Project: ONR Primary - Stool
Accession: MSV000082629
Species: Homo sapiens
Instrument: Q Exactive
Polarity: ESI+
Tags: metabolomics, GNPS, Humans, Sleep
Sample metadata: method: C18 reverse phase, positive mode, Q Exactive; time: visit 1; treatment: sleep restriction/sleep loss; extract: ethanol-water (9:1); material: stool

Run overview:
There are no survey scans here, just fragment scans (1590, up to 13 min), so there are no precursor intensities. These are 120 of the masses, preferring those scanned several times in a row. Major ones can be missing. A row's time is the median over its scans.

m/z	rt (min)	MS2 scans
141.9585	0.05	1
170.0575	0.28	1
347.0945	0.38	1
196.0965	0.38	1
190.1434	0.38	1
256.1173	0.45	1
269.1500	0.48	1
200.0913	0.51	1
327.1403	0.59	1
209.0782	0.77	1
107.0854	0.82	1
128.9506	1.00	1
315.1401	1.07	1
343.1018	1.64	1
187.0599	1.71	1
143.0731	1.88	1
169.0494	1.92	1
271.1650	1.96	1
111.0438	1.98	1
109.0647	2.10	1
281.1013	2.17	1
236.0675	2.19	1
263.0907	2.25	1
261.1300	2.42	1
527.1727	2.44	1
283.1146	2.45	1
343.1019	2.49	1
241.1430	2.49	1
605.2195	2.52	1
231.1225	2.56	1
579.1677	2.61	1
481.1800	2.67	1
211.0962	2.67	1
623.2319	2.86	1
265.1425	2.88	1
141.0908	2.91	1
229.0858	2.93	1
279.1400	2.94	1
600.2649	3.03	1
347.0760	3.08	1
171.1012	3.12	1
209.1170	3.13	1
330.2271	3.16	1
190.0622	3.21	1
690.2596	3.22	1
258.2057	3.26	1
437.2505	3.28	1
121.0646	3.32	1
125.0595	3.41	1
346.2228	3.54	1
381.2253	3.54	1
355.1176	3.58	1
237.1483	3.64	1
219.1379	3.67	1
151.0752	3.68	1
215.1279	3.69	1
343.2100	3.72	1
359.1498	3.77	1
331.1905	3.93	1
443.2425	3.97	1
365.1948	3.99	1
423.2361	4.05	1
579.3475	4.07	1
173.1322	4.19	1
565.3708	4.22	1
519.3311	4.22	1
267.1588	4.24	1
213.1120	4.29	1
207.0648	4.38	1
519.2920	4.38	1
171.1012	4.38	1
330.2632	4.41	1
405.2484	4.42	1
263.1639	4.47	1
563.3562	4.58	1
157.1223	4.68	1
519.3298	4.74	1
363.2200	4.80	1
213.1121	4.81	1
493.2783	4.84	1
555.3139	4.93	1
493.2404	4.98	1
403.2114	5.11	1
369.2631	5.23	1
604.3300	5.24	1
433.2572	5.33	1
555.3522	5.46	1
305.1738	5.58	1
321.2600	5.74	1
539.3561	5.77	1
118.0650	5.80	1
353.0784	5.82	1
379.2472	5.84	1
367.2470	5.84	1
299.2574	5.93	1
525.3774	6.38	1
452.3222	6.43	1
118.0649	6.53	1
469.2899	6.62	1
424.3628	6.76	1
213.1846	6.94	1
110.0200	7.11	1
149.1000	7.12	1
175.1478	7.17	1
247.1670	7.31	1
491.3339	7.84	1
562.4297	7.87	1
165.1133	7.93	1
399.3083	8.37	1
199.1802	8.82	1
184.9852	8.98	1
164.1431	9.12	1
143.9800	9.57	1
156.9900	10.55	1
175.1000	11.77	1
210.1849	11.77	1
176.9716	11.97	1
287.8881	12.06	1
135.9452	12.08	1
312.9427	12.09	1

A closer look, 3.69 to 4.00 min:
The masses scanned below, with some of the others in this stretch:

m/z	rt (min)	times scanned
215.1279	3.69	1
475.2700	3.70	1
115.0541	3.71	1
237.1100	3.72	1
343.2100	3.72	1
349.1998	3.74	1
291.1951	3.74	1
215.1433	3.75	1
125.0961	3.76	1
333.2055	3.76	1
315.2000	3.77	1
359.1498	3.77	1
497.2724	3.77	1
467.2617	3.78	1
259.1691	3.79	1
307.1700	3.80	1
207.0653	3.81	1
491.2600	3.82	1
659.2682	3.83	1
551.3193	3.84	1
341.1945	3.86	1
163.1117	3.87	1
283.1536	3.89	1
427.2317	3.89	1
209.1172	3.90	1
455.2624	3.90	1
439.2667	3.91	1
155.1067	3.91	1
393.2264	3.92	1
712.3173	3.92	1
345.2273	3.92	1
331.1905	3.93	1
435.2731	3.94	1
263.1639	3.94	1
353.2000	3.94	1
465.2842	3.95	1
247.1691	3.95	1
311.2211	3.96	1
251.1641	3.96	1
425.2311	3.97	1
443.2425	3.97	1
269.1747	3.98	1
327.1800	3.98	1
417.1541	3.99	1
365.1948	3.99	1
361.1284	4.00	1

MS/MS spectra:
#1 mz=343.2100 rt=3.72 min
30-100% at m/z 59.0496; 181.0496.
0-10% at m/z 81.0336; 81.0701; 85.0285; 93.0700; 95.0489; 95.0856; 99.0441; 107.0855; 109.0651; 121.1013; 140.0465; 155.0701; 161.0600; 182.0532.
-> C18H31O6+; most likely C18H30O6 as [M+H]+. No structure assigned.
Annotated peaks:
m/z 59.0496 C3H7O+
m/z 81.0336 C5H5O+
m/z 81.0701 C6H9+
m/z 85.0285 C4H5O2+
m/z 93.0700 C7H9+
m/z 95.0489 C6H7O+
m/z 95.0856 C7H11+
m/z 99.0441 C5H7O2+
m/z 107.0855 C8H11+
m/z 109.0651 C7H9O+
m/z 155.0701 C8H11O3+
m/z 161.0600 C10H9O2+
m/z 181.0496 C9H9O4+

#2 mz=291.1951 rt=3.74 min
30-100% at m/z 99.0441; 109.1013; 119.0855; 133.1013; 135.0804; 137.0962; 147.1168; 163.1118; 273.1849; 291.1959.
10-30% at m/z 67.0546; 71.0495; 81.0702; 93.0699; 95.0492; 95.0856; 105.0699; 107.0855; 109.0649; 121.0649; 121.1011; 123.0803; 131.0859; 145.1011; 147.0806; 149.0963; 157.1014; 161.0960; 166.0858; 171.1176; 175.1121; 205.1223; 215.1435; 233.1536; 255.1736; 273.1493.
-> C18H27O3+; most likely C18H26O3 as [M+H]+. No structure assigned.
Annotated peaks:
m/z 67.0546 C5H7+
m/z 71.0495 C4H7O+
m/z 81.0702 C6H9+
m/z 93.0699 C7H9+
m/z 95.0492 C6H7O+
m/z 95.0856 C7H11+
m/z 99.0441 C5H7O2+
m/z 105.0699 C8H9+
m/z 107.0855 C8H11+
m/z 109.0649 C7H9O+
m/z 109.1013 C8H13+
m/z 119.0855 C9H11+
m/z 121.0649 C8H9O+
m/z 131.0859 C10H11+
m/z 133.1013 C10H13+
m/z 137.0962 C9H13O+
m/z 145.1011 C11H13+
m/z 147.0806 C10H11O+
m/z 147.1168 C11H15+
m/z 149.0963 C10H13O+
m/z 157.1014 C12H13+
m/z 161.0960 C11H13O+
m/z 163.1118 C11H15O+
m/z 171.1176 C13H15+
m/z 175.1121 C12H15O+
m/z 205.1223 C13H17O2+
m/z 215.1435 C15H19O+
m/z 233.1536 C15H21O2+
m/z 255.1736 C18H23O+
m/z 273.1849 C18H25O2+
m/z 291.1959 C18H27O3+ precursor

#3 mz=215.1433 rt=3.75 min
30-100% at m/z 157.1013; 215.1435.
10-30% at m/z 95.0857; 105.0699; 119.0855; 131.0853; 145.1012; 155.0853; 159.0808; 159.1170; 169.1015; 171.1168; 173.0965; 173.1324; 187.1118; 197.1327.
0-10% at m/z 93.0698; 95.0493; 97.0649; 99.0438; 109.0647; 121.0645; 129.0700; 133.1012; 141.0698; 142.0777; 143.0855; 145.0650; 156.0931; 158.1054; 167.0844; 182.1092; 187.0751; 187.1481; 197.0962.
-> Ion formula C15H19O+; adduct and structure open. Likely class: Prenol lipids.
Annotated peaks:
m/z 93.0698 C7H9+
m/z 95.0493 C6H7O+
m/z 95.0857 C7H11+
m/z 97.0649 C6H9O+
m/z 105.0699 C8H9+
m/z 109.0647 C7H9O+
m/z 119.0855 C9H11+
m/z 121.0645 C8H9O+
m/z 129.0700 C10H9+
m/z 131.0853 C10H11+
m/z 133.1012 C10H13+
m/z 141.0698 C11H9+
m/z 142.0777 C11H10+•
m/z 143.0855 C11H11+
m/z 145.0650 C10H9O+
m/z 145.1012 C11H13+
m/z 155.0853 C12H11+
m/z 157.1013 C12H13+
m/z 159.0808 C11H11O+
m/z 159.1170 C12H15+
m/z 169.1015 C13H13+
m/z 171.1168 C13H15+
m/z 173.0965 C12H13O+
m/z 173.1324 C13H17+
m/z 182.1092 C14H14+•
m/z 187.1118 C13H15O+
m/z 187.1481 C14H19+
m/z 197.1327 C15H17+
m/z 215.1435 C15H19O+ precursor

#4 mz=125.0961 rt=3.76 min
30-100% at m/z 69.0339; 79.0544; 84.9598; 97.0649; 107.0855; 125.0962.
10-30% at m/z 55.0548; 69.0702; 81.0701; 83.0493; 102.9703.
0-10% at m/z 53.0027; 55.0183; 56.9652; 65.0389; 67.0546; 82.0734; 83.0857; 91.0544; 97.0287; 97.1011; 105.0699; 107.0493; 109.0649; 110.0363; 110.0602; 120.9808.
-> Ion formula C8H13O+; adduct and structure open. May be an in-source fragment.
Annotated peaks:
m/z 53.0027 C3HO+
m/z 55.0183 C3H3O+
m/z 55.0548 C4H7+
m/z 65.0389 C5H5+
m/z 67.0546 C5H7+
m/z 69.0339 C4H5O+
m/z 69.0702 C5H9+
m/z 79.0544 C6H7+
m/z 81.0701 C6H9+
m/z 83.0493 C5H7O+
m/z 83.0857 C6H11+
m/z 91.0544 C7H7+
m/z 97.0649 C6H9O+
m/z 97.1011 C7H13+
m/z 107.0855 C8H11+
m/z 109.0649 C7H9O+
m/z 125.0962 C8H13O+ precursor

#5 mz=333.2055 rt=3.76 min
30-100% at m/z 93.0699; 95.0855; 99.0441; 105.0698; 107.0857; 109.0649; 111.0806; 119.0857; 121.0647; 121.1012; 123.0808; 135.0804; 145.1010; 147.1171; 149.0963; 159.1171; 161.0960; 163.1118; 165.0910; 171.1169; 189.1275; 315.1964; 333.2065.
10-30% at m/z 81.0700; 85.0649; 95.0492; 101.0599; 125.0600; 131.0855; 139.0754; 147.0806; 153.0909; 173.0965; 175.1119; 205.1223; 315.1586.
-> Ion formula C20H29O4+; adduct and structure open.
Annotated peaks:
m/z 81.0700 C6H9+
m/z 85.0649 C5H9O+
m/z 93.0699 C7H9+
m/z 95.0492 C6H7O+
m/z 95.0855 C7H11+
m/z 99.0441 C5H7O2+
m/z 101.0599 C5H9O2+
m/z 105.0698 C8H9+
m/z 107.0857 C8H11+
m/z 109.0649 C7H9O+
m/z 111.0806 C7H11O+
m/z 119.0857 C9H11+
m/z 121.0647 C8H9O+
m/z 125.0600 C7H9O2+
m/z 131.0855 C10H11+
m/z 139.0754 C8H11O2+
m/z 145.1010 C11H13+
m/z 147.0806 C10H11O+
m/z 147.1171 C11H15+
m/z 149.0963 C10H13O+
m/z 153.0909 C9H13O2+
m/z 159.1171 C12H15+
m/z 161.0960 C11H13O+
m/z 163.1118 C11H15O+
m/z 165.0910 C10H13O2+
m/z 171.1169 C13H15+
m/z 173.0965 C12H13O+
m/z 175.1119 C12H15O+
m/z 189.1275 C13H17O+
m/z 205.1223 C13H17O2+
m/z 315.1964 C20H27O3+
m/z 333.2065 C20H29O4+ precursor

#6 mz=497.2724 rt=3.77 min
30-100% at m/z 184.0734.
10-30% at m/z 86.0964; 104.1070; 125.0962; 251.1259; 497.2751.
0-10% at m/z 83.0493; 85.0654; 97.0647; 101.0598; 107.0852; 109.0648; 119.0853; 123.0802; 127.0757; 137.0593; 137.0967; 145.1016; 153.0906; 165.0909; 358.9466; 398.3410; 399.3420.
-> By mass alone: 145.1016 C11H13+, 127.0757 C7H11O2+, 125.0962 C8H13O+, 119.0853 C9H11+, 109.0648 C7H9O+, 107.0852 C8H11+, 104.1070 C5H14NO+, 101.0598 C5H9O2+, 86.0964 C5H12N+, 83.0493 C5H7O+. Commonly read as 104.1070 (choline), though other structures fit.

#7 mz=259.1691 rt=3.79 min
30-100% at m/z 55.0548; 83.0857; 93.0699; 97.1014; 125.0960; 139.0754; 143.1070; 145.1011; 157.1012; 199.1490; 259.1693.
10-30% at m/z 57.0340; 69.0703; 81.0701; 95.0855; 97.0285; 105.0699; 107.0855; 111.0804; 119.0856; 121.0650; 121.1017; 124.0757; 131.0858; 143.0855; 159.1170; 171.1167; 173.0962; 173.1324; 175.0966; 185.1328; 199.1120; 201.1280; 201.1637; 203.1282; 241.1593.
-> Ion formula C17H23O2+; adduct and structure open.
Annotated peaks:
m/z 55.0548 C4H7+
m/z 57.0340 C3H5O+
m/z 69.0703 C5H9+
m/z 81.0701 C6H9+
m/z 83.0857 C6H11+
m/z 93.0699 C7H9+
m/z 95.0855 C7H11+
m/z 97.0285 C5H5O2+
m/z 97.1014 C7H13+
m/z 105.0699 C8H9+
m/z 107.0855 C8H11+
m/z 111.0804 C7H11O+
m/z 119.0856 C9H11+
m/z 121.0650 C8H9O+
m/z 125.0960 C8H13O+
m/z 131.0858 C10H11+
m/z 139.0754 C8H11O2+
m/z 143.0855 C11H11+
m/z 143.1070 C8H15O2+
m/z 145.1011 C11H13+
m/z 157.1012 C12H13+
m/z 159.1170 C12H15+
m/z 171.1167 C13H15+
m/z 173.0962 C12H13O+
m/z 173.1324 C13H17+
m/z 185.1328 C14H17+
m/z 199.1120 C14H15O+
m/z 199.1490 C15H19+
m/z 201.1280 C14H17O+
m/z 201.1637 C15H21+
m/z 241.1593 C17H21O+
m/z 259.1693 C17H23O2+ precursor

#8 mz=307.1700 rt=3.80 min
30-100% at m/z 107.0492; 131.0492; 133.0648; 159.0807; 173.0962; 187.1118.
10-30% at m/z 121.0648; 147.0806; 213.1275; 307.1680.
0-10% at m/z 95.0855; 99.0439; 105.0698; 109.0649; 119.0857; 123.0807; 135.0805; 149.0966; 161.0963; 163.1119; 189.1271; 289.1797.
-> Ion formula C21H23O2+; adduct and structure open.
Annotated peaks:
m/z 95.0855 C7H11+
m/z 99.0439 C5H7O2+
m/z 105.0698 C8H9+
m/z 107.0492 C7H7O+
m/z 109.0649 C7H9O+
m/z 119.0857 C9H11+
m/z 121.0648 C8H9O+
m/z 131.0492 C9H7O+
m/z 133.0648 C9H9O+
m/z 147.0806 C10H11O+
m/z 149.0966 C10H13O+
m/z 159.0807 C11H11O+
m/z 161.0963 C11H13O+
m/z 163.1119 C11H15O+
m/z 173.0962 C12H13O+
m/z 187.1118 C13H15O+
m/z 189.1271 C13H17O+
m/z 213.1275 C15H17O+
m/z 307.1680 C21H23O2+ precursor

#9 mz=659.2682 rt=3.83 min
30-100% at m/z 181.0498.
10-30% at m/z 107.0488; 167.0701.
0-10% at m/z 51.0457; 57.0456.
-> Tentative composition C34H43O13+.
Annotated peaks:
m/z 107.0488 C7H7O+
m/z 167.0701 C9H11O3+
m/z 181.0498 C9H9O4+

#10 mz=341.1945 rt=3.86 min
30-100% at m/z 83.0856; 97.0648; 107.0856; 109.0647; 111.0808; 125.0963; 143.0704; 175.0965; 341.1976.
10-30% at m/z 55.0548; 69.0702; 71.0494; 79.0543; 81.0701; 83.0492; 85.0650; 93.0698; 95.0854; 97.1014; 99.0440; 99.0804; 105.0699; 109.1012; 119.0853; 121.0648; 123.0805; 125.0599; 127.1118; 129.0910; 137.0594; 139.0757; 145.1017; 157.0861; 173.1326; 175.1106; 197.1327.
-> Ion formula C18H29O6+; adduct and structure open.
Annotated peaks:
m/z 55.0548 C4H7+
m/z 69.0702 C5H9+
m/z 71.0494 C4H7O+
m/z 79.0543 C6H7+
m/z 81.0701 C6H9+
m/z 83.0492 C5H7O+
m/z 83.0856 C6H11+
m/z 85.0650 C5H9O+
m/z 93.0698 C7H9+
m/z 95.0854 C7H11+
m/z 97.0648 C6H9O+
m/z 97.1014 C7H13+
m/z 99.0440 C5H7O2+
m/z 99.0804 C6H11O+
m/z 105.0699 C8H9+
m/z 107.0856 C8H11+
m/z 109.0647 C7H9O+
m/z 109.1012 C8H13+
m/z 111.0808 C7H11O+
m/z 119.0853 C9H11+
m/z 121.0648 C8H9O+
m/z 125.0599 C7H9O2+
m/z 125.0963 C8H13O+
m/z 127.1118 C8H15O+
m/z 129.0910 C7H13O2+
m/z 137.0594 C8H9O2+
m/z 139.0757 C8H11O2+
m/z 143.0704 C7H11O3+
m/z 145.1017 C11H13+
m/z 157.0861 C8H13O3+
m/z 173.1326 C13H17+
m/z 175.0965 C8H15O4+
m/z 197.1327 C15H17+
m/z 341.1976 C18H29O6+ precursor

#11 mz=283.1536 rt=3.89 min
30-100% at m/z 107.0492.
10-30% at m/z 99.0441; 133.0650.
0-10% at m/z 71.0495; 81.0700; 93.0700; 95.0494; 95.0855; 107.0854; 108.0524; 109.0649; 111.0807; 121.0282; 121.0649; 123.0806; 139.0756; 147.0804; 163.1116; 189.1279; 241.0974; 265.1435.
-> C15H23O5+; most likely C15H22O5 as [M+H]+. No structure assigned.
Annotated peaks:
m/z 71.0495 C4H7O+
m/z 81.0700 C6H9+
m/z 93.0700 C7H9+
m/z 95.0494 C6H7O+
m/z 95.0855 C7H11+
m/z 99.0441 C5H7O2+
m/z 107.0492 C7H7O+
m/z 107.0854 C8H11+
m/z 109.0649 C7H9O+
m/z 111.0807 C7H11O+
m/z 121.0282 C7H5O2+
m/z 121.0649 C8H9O+
m/z 133.0650 C9H9O+
m/z 139.0756 C8H11O2+
m/z 147.0804 C10H11O+
m/z 163.1116 C11H15O+
m/z 189.1279 C13H17O+
m/z 265.1435 C15H21O4+

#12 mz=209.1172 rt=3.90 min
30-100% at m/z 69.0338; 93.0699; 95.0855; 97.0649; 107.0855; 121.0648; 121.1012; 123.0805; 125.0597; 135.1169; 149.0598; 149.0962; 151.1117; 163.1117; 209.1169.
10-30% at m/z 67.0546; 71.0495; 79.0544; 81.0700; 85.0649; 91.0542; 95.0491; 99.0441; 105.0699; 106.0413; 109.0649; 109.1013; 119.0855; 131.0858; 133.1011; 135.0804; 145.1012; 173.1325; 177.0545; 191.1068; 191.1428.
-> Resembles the [M+H-2H2O]+ spectrum of Dihydrojasmonic Acid (CCCCCC1C(=O)CCC1CC(=O)O, m/z 177.1274); the precursor differs by +O2. Ion formula C12H17O3+. The link is tentative.
Annotated peaks:
m/z 67.0546 C5H7+
m/z 69.0338 C4H5O+
m/z 71.0495 C4H7O+
m/z 79.0544 C6H7+
m/z 81.0700 C6H9+
m/z 91.0542 C7H7+
m/z 93.0699 C7H9+
m/z 95.0491 C6H7O+
m/z 95.0855 C7H11+
m/z 97.0649 C6H9O+
m/z 99.0441 C5H7O2+
m/z 105.0699 C8H9+
m/z 107.0855 C8H11+
m/z 109.0649 C7H9O+
m/z 109.1013 C8H13+
m/z 119.0855 C9H11+
m/z 121.0648 C8H9O+
m/z 125.0597 C7H9O2+
m/z 131.0858 C10H11+
m/z 133.1011 C10H13+
m/z 135.1169 C10H15+
m/z 149.0598 C9H9O2+
m/z 149.0962 C10H13O+
m/z 191.1068 C12H15O2+
m/z 209.1169 C12H17O3+ precursor

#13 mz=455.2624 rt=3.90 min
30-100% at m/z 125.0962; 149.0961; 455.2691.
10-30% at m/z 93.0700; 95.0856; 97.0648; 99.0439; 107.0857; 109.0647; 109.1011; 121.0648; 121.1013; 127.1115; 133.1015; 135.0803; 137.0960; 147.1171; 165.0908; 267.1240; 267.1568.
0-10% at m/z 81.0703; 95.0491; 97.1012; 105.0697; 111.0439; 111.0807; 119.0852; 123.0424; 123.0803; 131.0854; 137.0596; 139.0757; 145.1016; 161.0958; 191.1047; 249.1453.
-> By mass alone: 149.0961 C10H13O+, 147.1171 C11H15+, 145.1016 C11H13+, 139.0757 C8H11O2+, 137.0960 C9H13O+, 133.1015 C10H13+, 131.0854 C10H11+, 127.1115 C8H15O+, 125.0962 C8H13O+, 121.0648 C8H9O+, 119.0852 C9H11+, 111.0807 C7H11O+, 111.0439 C6H7O2+, 109.1011 C8H13+, 109.0647 C7H9O+, 107.0857 C8H11+, 105.0697 C8H9+, 99.0439 C5H7O2+, 97.1012 C7H13+, 97.0648 C6H9O+, 95.0856 C7H11+, 95.0491 C6H7O+, 93.0700 C7H9+, 81.0703 C6H9+. Tentative formulas, best first: C24H39O8+ 0.25. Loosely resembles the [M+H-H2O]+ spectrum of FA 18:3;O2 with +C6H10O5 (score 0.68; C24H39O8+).

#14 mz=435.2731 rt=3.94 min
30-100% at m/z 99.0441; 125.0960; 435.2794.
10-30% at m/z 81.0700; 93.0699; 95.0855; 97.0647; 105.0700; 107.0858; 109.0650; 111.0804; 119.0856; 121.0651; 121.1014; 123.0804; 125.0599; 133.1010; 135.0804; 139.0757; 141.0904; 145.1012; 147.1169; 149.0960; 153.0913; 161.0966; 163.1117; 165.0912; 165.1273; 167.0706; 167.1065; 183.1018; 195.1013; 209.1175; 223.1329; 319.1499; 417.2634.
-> Ion formula C25H39O6+; adduct and structure open.
Annotated peaks:
m/z 81.0700 C6H9+
m/z 93.0699 C7H9+
m/z 95.0855 C7H11+
m/z 97.0647 C6H9O+
m/z 99.0441 C5H7O2+
m/z 105.0700 C8H9+
m/z 107.0858 C8H11+
m/z 109.0650 C7H9O+
m/z 111.0804 C7H11O+
m/z 119.0856 C9H11+
m/z 121.0651 C8H9O+
m/z 125.0599 C7H9O2+
m/z 125.0960 C8H13O+
m/z 133.1010 C10H13+
m/z 139.0757 C8H11O2+
m/z 141.0904 C8H13O2+
m/z 145.1012 C11H13+
m/z 147.1169 C11H15+
m/z 149.0960 C10H13O+
m/z 153.0913 C9H13O2+
m/z 161.0966 C11H13O+
m/z 163.1117 C11H15O+
m/z 165.0912 C10H13O2+
m/z 165.1273 C11H17O+
m/z 167.0706 C9H11O3+
m/z 167.1065 C10H15O2+
m/z 183.1018 C10H15O3+
m/z 195.1013 C11H15O3+
m/z 209.1175 C12H17O3+
m/z 223.1329 C13H19O3+
m/z 417.2634 C25H37O5+

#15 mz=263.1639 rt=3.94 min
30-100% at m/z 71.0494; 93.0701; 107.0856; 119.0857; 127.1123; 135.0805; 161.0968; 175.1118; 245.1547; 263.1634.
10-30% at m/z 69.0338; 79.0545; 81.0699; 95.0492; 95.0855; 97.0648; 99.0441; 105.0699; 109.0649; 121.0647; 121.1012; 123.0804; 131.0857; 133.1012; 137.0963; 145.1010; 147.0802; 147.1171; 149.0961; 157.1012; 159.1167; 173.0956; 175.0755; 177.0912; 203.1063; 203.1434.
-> C16H23O3+; most likely C16H22O3 as [M+H]+. No structure assigned.
Annotated peaks:
m/z 69.0338 C4H5O+
m/z 71.0494 C4H7O+
m/z 79.0545 C6H7+
m/z 81.0699 C6H9+
m/z 93.0701 C7H9+
m/z 95.0492 C6H7O+
m/z 95.0855 C7H11+
m/z 97.0648 C6H9O+
m/z 99.0441 C5H7O2+
m/z 105.0699 C8H9+
m/z 107.0856 C8H11+
m/z 109.0649 C7H9O+
m/z 119.0857 C9H11+
m/z 121.0647 C8H9O+
m/z 127.1123 C8H15O+
m/z 131.0857 C10H11+
m/z 133.1012 C10H13+
m/z 137.0963 C9H13O+
m/z 145.1010 C11H13+
m/z 147.0802 C10H11O+
m/z 147.1171 C11H15+
m/z 149.0961 C10H13O+
m/z 157.1012 C12H13+
m/z 159.1167 C12H15+
m/z 161.0968 C11H13O+
m/z 173.0956 C12H13O+
m/z 175.0755 C11H11O2+
m/z 175.1118 C12H15O+
m/z 177.0912 C11H13O2+
m/z 203.1063 C13H15O2+
m/z 203.1434 C14H19O+
m/z 263.1634 C16H23O3+ precursor

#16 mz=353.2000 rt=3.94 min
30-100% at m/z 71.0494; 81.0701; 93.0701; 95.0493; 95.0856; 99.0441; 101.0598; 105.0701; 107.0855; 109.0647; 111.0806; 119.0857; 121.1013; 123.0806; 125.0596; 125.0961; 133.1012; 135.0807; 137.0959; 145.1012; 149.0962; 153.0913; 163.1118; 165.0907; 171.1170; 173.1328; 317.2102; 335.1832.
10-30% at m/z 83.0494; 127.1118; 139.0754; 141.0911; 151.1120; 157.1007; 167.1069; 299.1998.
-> By mass alone: 173.1328 C13H17+, 171.1170 C13H15+, 167.1069 C10H15O2+, 163.1118 C11H15O+, 157.1007 C12H13+, 153.0913 C9H13O2+, 151.1120 C10H15O+, 149.0962 C10H13O+, 145.1012 C11H13+, 141.0911 C8H13O2+, 139.0754 C8H11O2+, 137.0959 C9H13O+, 133.1012 C10H13+, 127.1118 C8H15O+, 125.0961 C8H13O+, 125.0596 C7H9O2+, 119.0857 C9H11+, 111.0806 C7H11O+, 109.0647 C7H9O+, 107.0855 C8H11+, 105.0701 C8H9+, 101.0598 C5H9O2+, 99.0441 C5H7O2+, 95.0856 C7H11+, 95.0493 C6H7O+, 93.0701 C7H9+, 83.0494 C5H7O+, 81.0701 C6H9+, 71.0494 C4H7O+. Tentative formulas, best first: C17H29N4O2S+ 0.48.

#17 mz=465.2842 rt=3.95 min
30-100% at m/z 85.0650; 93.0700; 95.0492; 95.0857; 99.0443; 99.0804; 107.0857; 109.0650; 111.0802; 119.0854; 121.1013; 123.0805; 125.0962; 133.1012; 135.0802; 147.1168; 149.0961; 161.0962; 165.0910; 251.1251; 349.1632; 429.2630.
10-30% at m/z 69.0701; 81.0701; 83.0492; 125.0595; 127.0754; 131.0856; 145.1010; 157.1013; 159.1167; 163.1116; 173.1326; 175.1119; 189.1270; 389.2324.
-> Ion formula C26H41O7+; adduct and structure open.
Annotated peaks:
m/z 69.0701 C5H9+
m/z 81.0701 C6H9+
m/z 83.0492 C5H7O+
m/z 85.0650 C5H9O+
m/z 93.0700 C7H9+
m/z 95.0492 C6H7O+
m/z 95.0857 C7H11+
m/z 99.0443 C5H7O2+
m/z 99.0804 C6H11O+
m/z 107.0857 C8H11+
m/z 109.0650 C7H9O+
m/z 111.0802 C7H11O+
m/z 119.0854 C9H11+
m/z 125.0595 C7H9O2+
m/z 125.0962 C8H13O+
m/z 127.0754 C7H11O2+
m/z 131.0856 C10H11+
m/z 133.1012 C10H13+
m/z 145.1010 C11H13+
m/z 147.1168 C11H15+
m/z 149.0961 C10H13O+
m/z 157.1013 C12H13+
m/z 159.1167 C12H15+
m/z 161.0962 C11H13O+
m/z 163.1116 C11H15O+
m/z 165.0910 C10H13O2+
m/z 173.1326 C13H17+
m/z 175.1119 C12H15O+
m/z 189.1270 C13H17O+
m/z 389.2324 C23H33O5+
m/z 429.2630 C26H37O5+

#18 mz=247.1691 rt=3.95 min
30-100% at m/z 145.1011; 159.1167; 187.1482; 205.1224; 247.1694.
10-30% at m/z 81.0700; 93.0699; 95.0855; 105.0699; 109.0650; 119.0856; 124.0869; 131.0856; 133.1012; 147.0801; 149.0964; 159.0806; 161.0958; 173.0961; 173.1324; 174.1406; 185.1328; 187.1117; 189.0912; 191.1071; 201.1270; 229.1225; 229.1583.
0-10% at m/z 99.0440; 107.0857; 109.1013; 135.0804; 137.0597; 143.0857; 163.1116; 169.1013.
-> Ion formula C16H23O2+; adduct and structure open.
Annotated peaks:
m/z 81.0700 C6H9+
m/z 93.0699 C7H9+
m/z 95.0855 C7H11+
m/z 99.0440 C5H7O2+
m/z 105.0699 C8H9+
m/z 107.0857 C8H11+
m/z 109.0650 C7H9O+
m/z 109.1013 C8H13+
m/z 119.0856 C9H11+
m/z 131.0856 C10H11+
m/z 133.1012 C10H13+
m/z 137.0597 C8H9O2+
m/z 143.0857 C11H11+
m/z 145.1011 C11H13+
m/z 147.0801 C10H11O+
m/z 149.0964 C10H13O+
m/z 159.0806 C11H11O+
m/z 159.1167 C12H15+
m/z 161.0958 C11H13O+
m/z 163.1116 C11H15O+
m/z 169.1013 C13H13+
m/z 173.0961 C12H13O+
m/z 173.1324 C13H17+
m/z 174.1406 C13H18+•
m/z 185.1328 C14H17+
m/z 187.1117 C13H15O+
m/z 187.1482 C14H19+
m/z 189.0912 C12H13O2+
m/z 191.1071 C12H15O2+
m/z 201.1270 C14H17O+
m/z 205.1224 C13H17O2+
m/z 229.1583 C16H21O+
m/z 247.1694 C16H23O2+ precursor

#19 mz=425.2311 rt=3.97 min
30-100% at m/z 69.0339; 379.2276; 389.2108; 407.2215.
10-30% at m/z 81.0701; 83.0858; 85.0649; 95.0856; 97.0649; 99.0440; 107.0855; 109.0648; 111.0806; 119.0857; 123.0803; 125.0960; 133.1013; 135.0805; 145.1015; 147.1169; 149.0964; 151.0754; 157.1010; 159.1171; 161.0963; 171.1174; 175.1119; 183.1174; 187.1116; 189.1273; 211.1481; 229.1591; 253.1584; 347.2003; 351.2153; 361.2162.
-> Tentative composition C26H33O5+.
Annotated peaks:
m/z 69.0339 C4H5O+
m/z 81.0701 C6H9+
m/z 83.0858 C6H11+
m/z 85.0649 C5H9O+
m/z 95.0856 C7H11+
m/z 97.0649 C6H9O+
m/z 99.0440 C5H7O2+
m/z 107.0855 C8H11+
m/z 109.0648 C7H9O+
m/z 111.0806 C7H11O+
m/z 119.0857 C9H11+
m/z 125.0960 C8H13O+
m/z 133.1013 C10H13+
m/z 145.1015 C11H13+
m/z 147.1169 C11H15+
m/z 149.0964 C10H13O+
m/z 151.0754 C9H11O2+
m/z 157.1010 C12H13+
m/z 159.1171 C12H15+
m/z 161.0963 C11H13O+
m/z 171.1174 C13H15+
m/z 175.1119 C12H15O+
m/z 183.1174 C14H15+
m/z 187.1116 C13H15O+
m/z 189.1273 C13H17O+
m/z 211.1481 C16H19+
m/z 229.1591 C16H21O+
m/z 253.1584 C18H21O+
m/z 347.2003 C24H27O2+
m/z 361.2162 C25H29O2+
m/z 379.2276 C25H31O3+
m/z 389.2108 C26H29O3+
m/z 407.2215 C26H31O4+

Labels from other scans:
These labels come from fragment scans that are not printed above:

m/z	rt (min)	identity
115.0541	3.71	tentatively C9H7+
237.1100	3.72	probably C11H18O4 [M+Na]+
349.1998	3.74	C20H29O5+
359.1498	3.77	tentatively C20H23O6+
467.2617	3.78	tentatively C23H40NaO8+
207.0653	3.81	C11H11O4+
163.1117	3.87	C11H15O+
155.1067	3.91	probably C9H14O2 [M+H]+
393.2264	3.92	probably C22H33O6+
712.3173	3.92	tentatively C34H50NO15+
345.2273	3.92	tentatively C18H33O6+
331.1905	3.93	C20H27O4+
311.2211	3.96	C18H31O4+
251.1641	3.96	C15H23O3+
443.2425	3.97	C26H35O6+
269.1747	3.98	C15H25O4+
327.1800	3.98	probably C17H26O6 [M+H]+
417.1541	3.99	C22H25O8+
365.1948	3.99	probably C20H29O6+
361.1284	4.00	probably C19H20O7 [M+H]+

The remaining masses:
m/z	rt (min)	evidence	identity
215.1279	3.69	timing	probably [M+H]+ of the molecule that gives 237.1100 (C11H18O4)
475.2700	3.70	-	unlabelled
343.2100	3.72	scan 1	probably C18H30O6 [M+H]+
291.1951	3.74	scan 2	probably C18H26O3 [M+H]+
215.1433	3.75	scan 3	C15H19O+
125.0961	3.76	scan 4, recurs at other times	C8H13O+ (perhaps background, or a peak's tail)
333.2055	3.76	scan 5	C20H29O4+
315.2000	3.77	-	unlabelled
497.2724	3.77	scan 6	unlabelled
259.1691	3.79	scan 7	C17H23O2+
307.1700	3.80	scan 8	C21H23O2+
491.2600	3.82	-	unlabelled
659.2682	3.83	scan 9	tentatively C34H43O13+
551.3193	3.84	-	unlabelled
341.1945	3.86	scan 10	C18H29O6+
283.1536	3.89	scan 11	probably C15H22O5 [M+H]+
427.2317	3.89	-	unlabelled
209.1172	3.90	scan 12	C12H17O3+
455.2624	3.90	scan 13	unlabelled
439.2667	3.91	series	likely a PEG-type polymer or detergent, one of a series with steps of C2H4O
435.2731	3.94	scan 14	C25H39O6+
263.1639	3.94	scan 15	probably C16H22O3 [M+H]+, in a PEG-type series, so probably a contaminant
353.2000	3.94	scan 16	unlabelled
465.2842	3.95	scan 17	C26H41O7+
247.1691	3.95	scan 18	C16H23O2+
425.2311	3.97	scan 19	tentatively C26H33O5+

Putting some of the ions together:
- At 3.72 min, 2 masses probably come from one molecule, C11H18O4: 237.1100 [M+Na]+ and 215.1279 [M+H]+.